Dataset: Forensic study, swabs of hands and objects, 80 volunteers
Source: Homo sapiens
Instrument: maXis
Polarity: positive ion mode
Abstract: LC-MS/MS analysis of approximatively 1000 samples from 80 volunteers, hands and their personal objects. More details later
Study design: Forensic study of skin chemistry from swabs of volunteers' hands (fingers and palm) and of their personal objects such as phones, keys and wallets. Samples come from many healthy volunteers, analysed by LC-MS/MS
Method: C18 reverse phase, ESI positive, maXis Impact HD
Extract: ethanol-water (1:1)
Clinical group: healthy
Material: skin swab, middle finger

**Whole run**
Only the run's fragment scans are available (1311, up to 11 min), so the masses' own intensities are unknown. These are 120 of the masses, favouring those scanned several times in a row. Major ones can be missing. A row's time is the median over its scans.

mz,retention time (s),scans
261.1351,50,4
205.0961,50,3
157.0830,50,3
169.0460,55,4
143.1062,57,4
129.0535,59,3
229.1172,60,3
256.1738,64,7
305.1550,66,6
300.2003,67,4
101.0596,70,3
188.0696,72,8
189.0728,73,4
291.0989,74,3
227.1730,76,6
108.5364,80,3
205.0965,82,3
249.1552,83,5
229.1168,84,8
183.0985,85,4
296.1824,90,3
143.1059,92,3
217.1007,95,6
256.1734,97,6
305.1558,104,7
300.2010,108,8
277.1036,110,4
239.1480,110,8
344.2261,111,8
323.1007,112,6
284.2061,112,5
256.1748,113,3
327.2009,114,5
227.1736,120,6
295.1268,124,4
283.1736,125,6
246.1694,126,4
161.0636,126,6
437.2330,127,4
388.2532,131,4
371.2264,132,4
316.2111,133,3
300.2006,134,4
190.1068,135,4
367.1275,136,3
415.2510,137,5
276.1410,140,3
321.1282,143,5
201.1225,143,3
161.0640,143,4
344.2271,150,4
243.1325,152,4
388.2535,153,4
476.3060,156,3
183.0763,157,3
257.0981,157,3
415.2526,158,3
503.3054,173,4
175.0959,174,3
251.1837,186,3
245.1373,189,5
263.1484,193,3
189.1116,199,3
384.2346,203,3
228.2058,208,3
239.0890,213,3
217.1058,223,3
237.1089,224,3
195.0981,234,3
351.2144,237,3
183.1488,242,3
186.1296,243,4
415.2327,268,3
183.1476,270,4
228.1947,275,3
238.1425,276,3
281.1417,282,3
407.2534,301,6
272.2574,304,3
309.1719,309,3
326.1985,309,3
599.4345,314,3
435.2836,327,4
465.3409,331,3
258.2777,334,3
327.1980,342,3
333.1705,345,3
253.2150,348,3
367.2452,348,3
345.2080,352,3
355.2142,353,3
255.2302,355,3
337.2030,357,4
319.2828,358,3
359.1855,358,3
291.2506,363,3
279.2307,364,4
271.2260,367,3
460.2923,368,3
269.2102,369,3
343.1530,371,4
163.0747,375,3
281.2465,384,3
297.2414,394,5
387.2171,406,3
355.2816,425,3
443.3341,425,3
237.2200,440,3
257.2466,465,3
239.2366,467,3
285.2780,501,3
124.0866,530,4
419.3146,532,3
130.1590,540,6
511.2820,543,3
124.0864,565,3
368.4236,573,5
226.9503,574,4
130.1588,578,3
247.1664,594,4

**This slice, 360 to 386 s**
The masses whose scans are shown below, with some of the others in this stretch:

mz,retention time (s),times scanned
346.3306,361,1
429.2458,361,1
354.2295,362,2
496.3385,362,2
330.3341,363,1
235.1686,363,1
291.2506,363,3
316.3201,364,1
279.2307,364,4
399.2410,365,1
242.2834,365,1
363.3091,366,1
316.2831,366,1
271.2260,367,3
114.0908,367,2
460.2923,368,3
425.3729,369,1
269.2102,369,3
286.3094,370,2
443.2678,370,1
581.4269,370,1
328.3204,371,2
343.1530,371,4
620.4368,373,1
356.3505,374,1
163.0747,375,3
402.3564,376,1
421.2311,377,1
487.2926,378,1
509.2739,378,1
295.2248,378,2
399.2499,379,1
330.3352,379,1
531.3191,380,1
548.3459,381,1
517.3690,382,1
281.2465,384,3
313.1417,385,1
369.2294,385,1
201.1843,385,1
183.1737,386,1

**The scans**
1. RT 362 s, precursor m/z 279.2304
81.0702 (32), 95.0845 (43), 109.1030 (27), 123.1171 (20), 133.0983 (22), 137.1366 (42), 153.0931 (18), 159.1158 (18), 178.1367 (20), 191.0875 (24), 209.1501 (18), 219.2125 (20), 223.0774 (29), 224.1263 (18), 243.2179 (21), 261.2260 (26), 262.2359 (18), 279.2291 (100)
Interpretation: Peaks explained: 123.1171 C9H15+, 95.0845 C7H11+, 81.0702 C6H9+. The ion is C18H31O2+. Some main peaks are unassigned, so the spectrum may be mixed.

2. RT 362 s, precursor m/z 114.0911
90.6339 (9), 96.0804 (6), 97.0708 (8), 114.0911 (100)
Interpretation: Mass differences fit H2O to 96.0804. The ion is C6H12NO+. This scan alone may not settle the call.

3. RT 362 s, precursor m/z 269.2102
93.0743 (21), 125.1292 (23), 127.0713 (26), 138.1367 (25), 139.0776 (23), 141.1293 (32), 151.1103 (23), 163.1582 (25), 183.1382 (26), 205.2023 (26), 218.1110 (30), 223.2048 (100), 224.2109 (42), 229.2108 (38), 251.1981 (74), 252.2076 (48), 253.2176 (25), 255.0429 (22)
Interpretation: Mass differences fit CH2O2 to 223.2048. Fragments: 251.1981 C16H27O2+, 223.2048 C15H27O+, 183.1382 C11H19O2+. The ion is C16H29O3+. Some main peaks are unassigned, so the spectrum may be mixed.

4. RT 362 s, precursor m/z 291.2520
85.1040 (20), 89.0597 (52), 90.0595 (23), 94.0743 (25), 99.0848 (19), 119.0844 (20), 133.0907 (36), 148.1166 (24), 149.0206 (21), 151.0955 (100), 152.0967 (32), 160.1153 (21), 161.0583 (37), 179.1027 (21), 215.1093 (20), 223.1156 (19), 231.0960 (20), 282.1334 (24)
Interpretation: Fragment formulas: 151.0955 C6H15O4+, 119.0844 C9H11+. Tentative composition C16H35O4+. Some main peaks are unassigned, so the spectrum may be mixed.

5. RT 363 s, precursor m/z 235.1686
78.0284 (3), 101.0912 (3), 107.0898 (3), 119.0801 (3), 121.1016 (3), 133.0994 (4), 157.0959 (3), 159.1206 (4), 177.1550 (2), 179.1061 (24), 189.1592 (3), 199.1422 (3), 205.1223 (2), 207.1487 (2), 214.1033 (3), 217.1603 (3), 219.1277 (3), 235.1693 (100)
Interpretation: Mass differences fit C4H8 to 179.1061. Peaks explained: 205.1223 C13H17O2+, 179.1061 C11H15O2+, 121.1016 C9H13+. Ion C15H23O2+, likely [M+H]+ of C15H22O2; structure open.

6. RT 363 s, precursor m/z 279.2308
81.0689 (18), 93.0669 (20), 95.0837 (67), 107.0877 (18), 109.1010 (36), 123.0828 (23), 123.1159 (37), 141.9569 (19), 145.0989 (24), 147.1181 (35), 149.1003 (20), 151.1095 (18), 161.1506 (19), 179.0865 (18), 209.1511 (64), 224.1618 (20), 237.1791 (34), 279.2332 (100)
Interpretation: The ion is C18H31O2+. This scan alone may not settle the call. Some main peaks are unassigned, so the spectrum may be mixed.

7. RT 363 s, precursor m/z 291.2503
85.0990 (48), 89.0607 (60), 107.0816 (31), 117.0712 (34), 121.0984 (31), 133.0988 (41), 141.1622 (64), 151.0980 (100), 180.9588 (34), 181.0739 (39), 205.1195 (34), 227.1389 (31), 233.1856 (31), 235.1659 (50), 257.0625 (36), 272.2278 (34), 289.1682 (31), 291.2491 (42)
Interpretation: Tentative composition C16H35O4+. This scan alone may not settle the call. Some main peaks are unassigned, so the spectrum may be mixed.

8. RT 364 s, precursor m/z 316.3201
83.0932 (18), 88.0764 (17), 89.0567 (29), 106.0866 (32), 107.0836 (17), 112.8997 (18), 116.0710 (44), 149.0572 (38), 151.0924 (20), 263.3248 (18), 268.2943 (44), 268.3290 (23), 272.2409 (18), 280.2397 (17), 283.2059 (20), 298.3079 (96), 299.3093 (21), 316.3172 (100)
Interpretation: Small ions: 116.0710 C5H10NO2+, 106.0866 C4H12NO2+, 88.0764 C4H10NO+. Formula: undetermined. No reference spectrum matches.

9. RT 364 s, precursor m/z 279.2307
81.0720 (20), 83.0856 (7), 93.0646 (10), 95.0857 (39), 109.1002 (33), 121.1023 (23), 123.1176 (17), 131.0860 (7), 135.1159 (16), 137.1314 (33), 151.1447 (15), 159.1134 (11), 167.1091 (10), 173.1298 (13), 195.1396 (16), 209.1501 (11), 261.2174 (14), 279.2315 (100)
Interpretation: The ion is C18H31O2+. This scan alone may not settle the call.

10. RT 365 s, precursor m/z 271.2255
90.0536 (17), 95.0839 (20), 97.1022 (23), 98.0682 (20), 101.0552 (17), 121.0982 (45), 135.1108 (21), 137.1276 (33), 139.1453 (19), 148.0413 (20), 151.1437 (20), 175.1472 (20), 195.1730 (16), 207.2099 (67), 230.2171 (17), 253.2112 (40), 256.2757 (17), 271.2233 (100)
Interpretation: Mass differences fit CH2O2 + H2O to 207.2099. Formula: undetermined. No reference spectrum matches.

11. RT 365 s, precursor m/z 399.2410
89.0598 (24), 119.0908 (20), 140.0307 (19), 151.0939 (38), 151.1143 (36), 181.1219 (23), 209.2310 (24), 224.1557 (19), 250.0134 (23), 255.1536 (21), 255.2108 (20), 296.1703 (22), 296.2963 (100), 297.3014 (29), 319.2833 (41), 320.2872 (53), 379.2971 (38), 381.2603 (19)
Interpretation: Mass differences fit SO3 to 319.2833. The ion is C18H39O7S+. This scan alone may not settle the call. Some main peaks are unassigned, so the spectrum may be mixed.

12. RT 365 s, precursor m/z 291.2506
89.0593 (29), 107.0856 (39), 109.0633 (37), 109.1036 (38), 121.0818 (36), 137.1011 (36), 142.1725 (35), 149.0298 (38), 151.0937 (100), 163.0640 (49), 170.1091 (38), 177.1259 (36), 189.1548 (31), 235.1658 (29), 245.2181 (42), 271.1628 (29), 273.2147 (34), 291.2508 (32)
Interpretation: Tentative composition C16H35O4+. This scan alone may not settle the call. Some main peaks are unassigned, so the spectrum may be mixed.

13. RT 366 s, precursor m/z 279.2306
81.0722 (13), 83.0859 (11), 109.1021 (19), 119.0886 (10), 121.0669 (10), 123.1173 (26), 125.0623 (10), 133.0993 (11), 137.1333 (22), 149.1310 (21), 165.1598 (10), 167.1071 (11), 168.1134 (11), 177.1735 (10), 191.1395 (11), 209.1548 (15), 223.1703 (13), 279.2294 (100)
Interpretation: The ion is C18H31O2+. This scan alone may not settle the call.

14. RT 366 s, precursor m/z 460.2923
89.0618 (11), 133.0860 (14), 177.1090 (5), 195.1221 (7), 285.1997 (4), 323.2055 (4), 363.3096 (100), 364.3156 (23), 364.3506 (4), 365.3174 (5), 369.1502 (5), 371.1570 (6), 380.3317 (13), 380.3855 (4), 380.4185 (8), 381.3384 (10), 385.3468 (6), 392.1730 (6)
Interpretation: Tentative composition C20H46NO8S+. Another ion of the same compound would help confirm this. (p = 0.54)

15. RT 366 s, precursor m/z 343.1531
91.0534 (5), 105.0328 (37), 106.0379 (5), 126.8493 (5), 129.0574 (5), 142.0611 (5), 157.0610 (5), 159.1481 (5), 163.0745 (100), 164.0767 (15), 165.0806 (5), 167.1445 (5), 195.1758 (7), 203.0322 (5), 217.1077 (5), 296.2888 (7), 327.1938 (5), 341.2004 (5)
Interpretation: [M+H]+ of C20H22O5; best candidate, uncertain: Di(propylene glycol) dibenzoate, CC(COCC(C)OC(=O)c1ccccc1)OC(=O)c1ccccc1. (p = 0.54).
Structure candidates for C20H22O5 [M+H]+, most likely first:
  Di(propylene glycol) dibenzoate, CC(COCC(C)OC(=O)c1ccccc1)OC(=O)c1ccccc1 (0.54)
  2-(2-benzoyloxypropoxy)propyl benzoate, CC(COC(=O)c1ccccc1)OCC(C)OC(=O)c1ccccc1 (0.08)
  3-(3-benzoyloxypropoxy)propyl benzoate, O=C(OCCCOCCCOC(=O)c1ccccc1)c1ccccc1 (0.06)
  not listed (0.32)

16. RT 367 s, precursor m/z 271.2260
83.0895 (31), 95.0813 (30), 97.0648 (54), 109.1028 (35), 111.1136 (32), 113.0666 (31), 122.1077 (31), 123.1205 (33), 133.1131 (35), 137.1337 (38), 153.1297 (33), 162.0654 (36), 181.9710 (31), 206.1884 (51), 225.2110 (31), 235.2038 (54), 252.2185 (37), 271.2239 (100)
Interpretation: Mass differences fit 2 H2O to 235.2038. Tentative composition C16H31O3+. Some main peaks are unassigned, so the spectrum may be mixed.

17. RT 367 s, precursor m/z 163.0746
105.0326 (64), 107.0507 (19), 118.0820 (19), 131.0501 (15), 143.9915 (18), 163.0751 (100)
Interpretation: Ion C10H11O2+, likely [M+H]+ of C10H10O2; structure open.

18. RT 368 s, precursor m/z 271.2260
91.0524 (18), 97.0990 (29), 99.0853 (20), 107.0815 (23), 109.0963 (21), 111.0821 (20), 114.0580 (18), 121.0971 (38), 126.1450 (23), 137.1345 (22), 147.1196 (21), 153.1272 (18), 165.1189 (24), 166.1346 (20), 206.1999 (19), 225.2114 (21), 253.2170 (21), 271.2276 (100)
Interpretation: Tentative composition C16H31O3+. Some main peaks are unassigned, so the spectrum may be mixed.

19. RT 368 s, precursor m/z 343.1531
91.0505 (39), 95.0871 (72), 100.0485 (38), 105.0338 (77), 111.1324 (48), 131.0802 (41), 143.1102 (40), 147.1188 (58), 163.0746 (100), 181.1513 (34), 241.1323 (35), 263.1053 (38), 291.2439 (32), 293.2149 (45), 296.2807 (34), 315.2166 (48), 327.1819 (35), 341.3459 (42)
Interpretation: Tentative composition C20H23O5+. Some main peaks are unassigned, so the spectrum may be mixed.

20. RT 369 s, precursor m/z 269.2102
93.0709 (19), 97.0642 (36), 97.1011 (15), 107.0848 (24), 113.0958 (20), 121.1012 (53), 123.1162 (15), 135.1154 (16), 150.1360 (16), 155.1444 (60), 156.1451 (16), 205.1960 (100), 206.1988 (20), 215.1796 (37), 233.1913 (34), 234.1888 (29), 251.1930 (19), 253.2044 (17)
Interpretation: Mass differences fit 3 H2O to 215.1796. Tentative composition C16H29O3+. This scan alone may not settle the call.

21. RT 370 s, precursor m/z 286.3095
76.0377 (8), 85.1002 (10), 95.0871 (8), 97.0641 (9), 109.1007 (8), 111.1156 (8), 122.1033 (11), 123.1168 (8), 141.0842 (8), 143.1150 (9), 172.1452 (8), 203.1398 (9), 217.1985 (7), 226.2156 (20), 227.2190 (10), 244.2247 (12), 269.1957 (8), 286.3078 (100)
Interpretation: Tentative composition C18H40NO+. This scan alone may not settle the call.

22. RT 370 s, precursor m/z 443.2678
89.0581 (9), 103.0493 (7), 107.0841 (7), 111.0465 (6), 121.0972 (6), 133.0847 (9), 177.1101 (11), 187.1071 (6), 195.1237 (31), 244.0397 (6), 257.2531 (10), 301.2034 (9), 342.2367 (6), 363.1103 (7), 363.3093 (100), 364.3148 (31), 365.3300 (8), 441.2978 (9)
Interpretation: Mass differences fit SO3 to 363.3093. [M+H]+ of C20H42O8S; a weak lead is CCCCCCCCCCCCOCCOCCOCCOCCOS(=O)(=O)O or something close to it. This scan alone may not settle the call. (p = 0.64)

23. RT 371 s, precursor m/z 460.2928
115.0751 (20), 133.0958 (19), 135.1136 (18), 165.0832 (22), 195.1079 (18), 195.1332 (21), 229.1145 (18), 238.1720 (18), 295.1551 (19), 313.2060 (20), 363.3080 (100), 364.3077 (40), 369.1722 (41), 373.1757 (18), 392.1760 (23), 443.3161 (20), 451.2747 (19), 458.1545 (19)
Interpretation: Appears at about the same time as scan 22, and together they fit one molecule, C20H42O8S, as [M+H]+ there and [M+NH4]+ here. That would make the ion C20H46NO8S+.

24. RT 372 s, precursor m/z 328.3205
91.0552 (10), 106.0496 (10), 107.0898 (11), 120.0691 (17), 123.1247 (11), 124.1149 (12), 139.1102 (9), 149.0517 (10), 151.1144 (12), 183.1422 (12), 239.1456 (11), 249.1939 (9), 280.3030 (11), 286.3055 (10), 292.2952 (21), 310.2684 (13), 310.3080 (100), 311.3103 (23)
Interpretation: Fragments: 310.3080 C20H40NO+, 139.1102 C9H15O+. The ion is C20H42NO2+.

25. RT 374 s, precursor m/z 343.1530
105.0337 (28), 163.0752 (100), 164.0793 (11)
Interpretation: Tentative composition C20H23O5+. This scan alone may not settle the call. (p = 0.78)

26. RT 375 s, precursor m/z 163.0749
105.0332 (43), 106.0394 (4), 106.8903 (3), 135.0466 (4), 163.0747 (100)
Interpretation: Ion C10H11O2+, likely [M+H]+ of C10H10O2; structure open. (p = 0.92).
Structure candidates for C10H10O2 [M+H]+, most likely first:
  Allyl benzoate, C=CCOC(=O)c1ccccc1 (0.25)
  1-(7-methoxycyclohepta-1,3,4,6-tetraen-1-yl)ethanone, COC1=CC=C=CC=C1C(C)=O (0.12)
  Benzoylacetone, CC(=O)CC(=O)c1ccccc1 (0.12)
  not listed (0.51)

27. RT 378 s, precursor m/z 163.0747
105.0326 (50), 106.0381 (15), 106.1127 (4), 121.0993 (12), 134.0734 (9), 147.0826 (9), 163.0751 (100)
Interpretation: Ion C10H11O2+, likely [M+H]+ of C10H10O2; structure open. (p = 0.98).
Structure candidates for C10H10O2 [M+H]+, most likely first:
  Benzoylacetone, CC(=O)CC(=O)c1ccccc1 (0.41)
  Allyl benzoate, C=CCOC(=O)c1ccccc1 (0.09)
  [6-(2-methoxyethenyl)cyclohexa-2,4-dien-1-ylidene]methanone, COC=CC1C=CC=CC1=C=O (0.07)
  not listed (0.43)

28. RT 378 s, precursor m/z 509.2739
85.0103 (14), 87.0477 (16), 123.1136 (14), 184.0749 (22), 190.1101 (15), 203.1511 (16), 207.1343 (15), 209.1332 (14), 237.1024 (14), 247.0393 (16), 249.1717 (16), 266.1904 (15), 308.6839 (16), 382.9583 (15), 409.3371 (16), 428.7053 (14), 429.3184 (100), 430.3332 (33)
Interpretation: Mass differences fit SO3 to 429.3184. The ion is C22H46NaO9S+. Another ion of the same compound would help confirm this.

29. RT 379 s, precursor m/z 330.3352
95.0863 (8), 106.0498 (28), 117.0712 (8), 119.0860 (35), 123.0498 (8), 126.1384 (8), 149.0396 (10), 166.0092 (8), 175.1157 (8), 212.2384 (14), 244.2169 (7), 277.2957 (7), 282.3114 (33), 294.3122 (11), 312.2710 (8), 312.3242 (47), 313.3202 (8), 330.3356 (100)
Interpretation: Mass differences fit H2O to 312.3242. Assigned product ions: 312.3242 C20H42NO+, 95.0863 C7H11+. Tentative composition C20H44NO2+.

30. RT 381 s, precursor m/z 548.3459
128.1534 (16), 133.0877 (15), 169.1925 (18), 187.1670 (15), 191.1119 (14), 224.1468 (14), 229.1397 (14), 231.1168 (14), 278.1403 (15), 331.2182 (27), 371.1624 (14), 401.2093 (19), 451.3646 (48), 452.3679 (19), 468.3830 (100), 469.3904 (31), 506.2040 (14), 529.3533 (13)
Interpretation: Tentative composition C24H54NO10S+. Another ion of the same compound would help confirm this.

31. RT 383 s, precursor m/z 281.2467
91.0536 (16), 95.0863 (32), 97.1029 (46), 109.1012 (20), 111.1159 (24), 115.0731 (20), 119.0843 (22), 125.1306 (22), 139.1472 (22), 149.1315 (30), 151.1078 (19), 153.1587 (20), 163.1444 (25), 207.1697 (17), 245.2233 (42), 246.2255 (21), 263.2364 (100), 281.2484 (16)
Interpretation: Mass differences fit H2O to 263.2364. The ion is C18H33O2+.

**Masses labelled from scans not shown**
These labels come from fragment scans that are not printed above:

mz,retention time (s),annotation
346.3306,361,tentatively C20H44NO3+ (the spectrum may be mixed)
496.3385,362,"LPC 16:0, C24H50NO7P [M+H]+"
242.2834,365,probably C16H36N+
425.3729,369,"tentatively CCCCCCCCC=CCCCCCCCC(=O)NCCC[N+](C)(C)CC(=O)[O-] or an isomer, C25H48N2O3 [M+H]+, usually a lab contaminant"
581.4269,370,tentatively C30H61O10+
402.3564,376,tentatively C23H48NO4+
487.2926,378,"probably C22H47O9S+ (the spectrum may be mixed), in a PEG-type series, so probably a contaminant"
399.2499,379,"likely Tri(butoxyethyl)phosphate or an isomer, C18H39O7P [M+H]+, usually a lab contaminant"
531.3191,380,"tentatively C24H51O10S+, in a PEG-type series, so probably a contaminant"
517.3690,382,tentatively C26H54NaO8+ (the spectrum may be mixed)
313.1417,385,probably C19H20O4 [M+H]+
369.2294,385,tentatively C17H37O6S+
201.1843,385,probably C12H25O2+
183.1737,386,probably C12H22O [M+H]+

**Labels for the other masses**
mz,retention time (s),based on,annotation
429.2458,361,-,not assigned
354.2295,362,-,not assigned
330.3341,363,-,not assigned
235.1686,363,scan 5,probably C15H22O2 [M+H]+
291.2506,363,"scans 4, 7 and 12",tentatively C16H35O4+ (the spectrum may be mixed)
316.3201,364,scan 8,not assigned
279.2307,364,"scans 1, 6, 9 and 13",probably C18H31O2+ (the spectrum may be mixed)
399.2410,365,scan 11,"probably C18H39O7S+ (the spectrum may be mixed), in a PEG-type series, so probably a contaminant"
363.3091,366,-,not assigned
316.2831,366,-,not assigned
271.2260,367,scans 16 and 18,tentatively C16H31O3+ (the spectrum may be mixed)
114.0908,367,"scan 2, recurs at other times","probably C6H12NO+ (perhaps background, or a peak's tail)"
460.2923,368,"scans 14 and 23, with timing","probably [M+NH4]+ of the molecule that gives 443.2678 (tentatively CCCCCCCCCCCCOCCOCCOCCOCCOS(=O)(=O)O or an isomer), usually a lab contaminant"
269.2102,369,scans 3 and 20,probably C16H29O3+ (the spectrum may be mixed)
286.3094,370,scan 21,tentatively C18H40NO+
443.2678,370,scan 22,"tentatively CCCCCCCCCCCCOCCOCCOCCOCCOS(=O)(=O)O or an isomer, C20H42O8S [M+H]+, usually a lab contaminant"
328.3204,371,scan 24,probably C20H42NO2+
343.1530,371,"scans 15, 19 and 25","tentatively Di(propylene glycol) dibenzoate, C20H22O5 [M+H]+, usually a lab contaminant"
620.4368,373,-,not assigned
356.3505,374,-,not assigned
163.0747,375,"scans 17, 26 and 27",probably C10H10O2 [M+H]+
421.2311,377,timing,"probably [M+Na]+ of the molecule that gives 399.2499 (likely Tri(butoxyethyl)phosphate or an isomer), usually a lab contaminant"
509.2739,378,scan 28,probably C22H46NaO9S+
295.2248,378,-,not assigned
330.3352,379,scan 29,tentatively C20H44NO2+
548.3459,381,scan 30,tentatively C24H54NO10S+
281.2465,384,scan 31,probably C18H33O2+

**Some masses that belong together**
- At 370 s, 2 masses probably come from one molecule, tentatively CCCCCCCCCCCCOCCOCCOCCOCCOS(=O)(=O)O or an isomer (C20H42O8S), usually a lab contaminant: 443.2678 [M+H]+ and 460.2923 [M+NH4]+.
- At 379 s, 2 masses probably come from one molecule, likely Tri(butoxyethyl)phosphate or an isomer (C18H39O7P), usually a lab contaminant: 399.2499 [M+H]+ and 421.2311 [M+Na]+.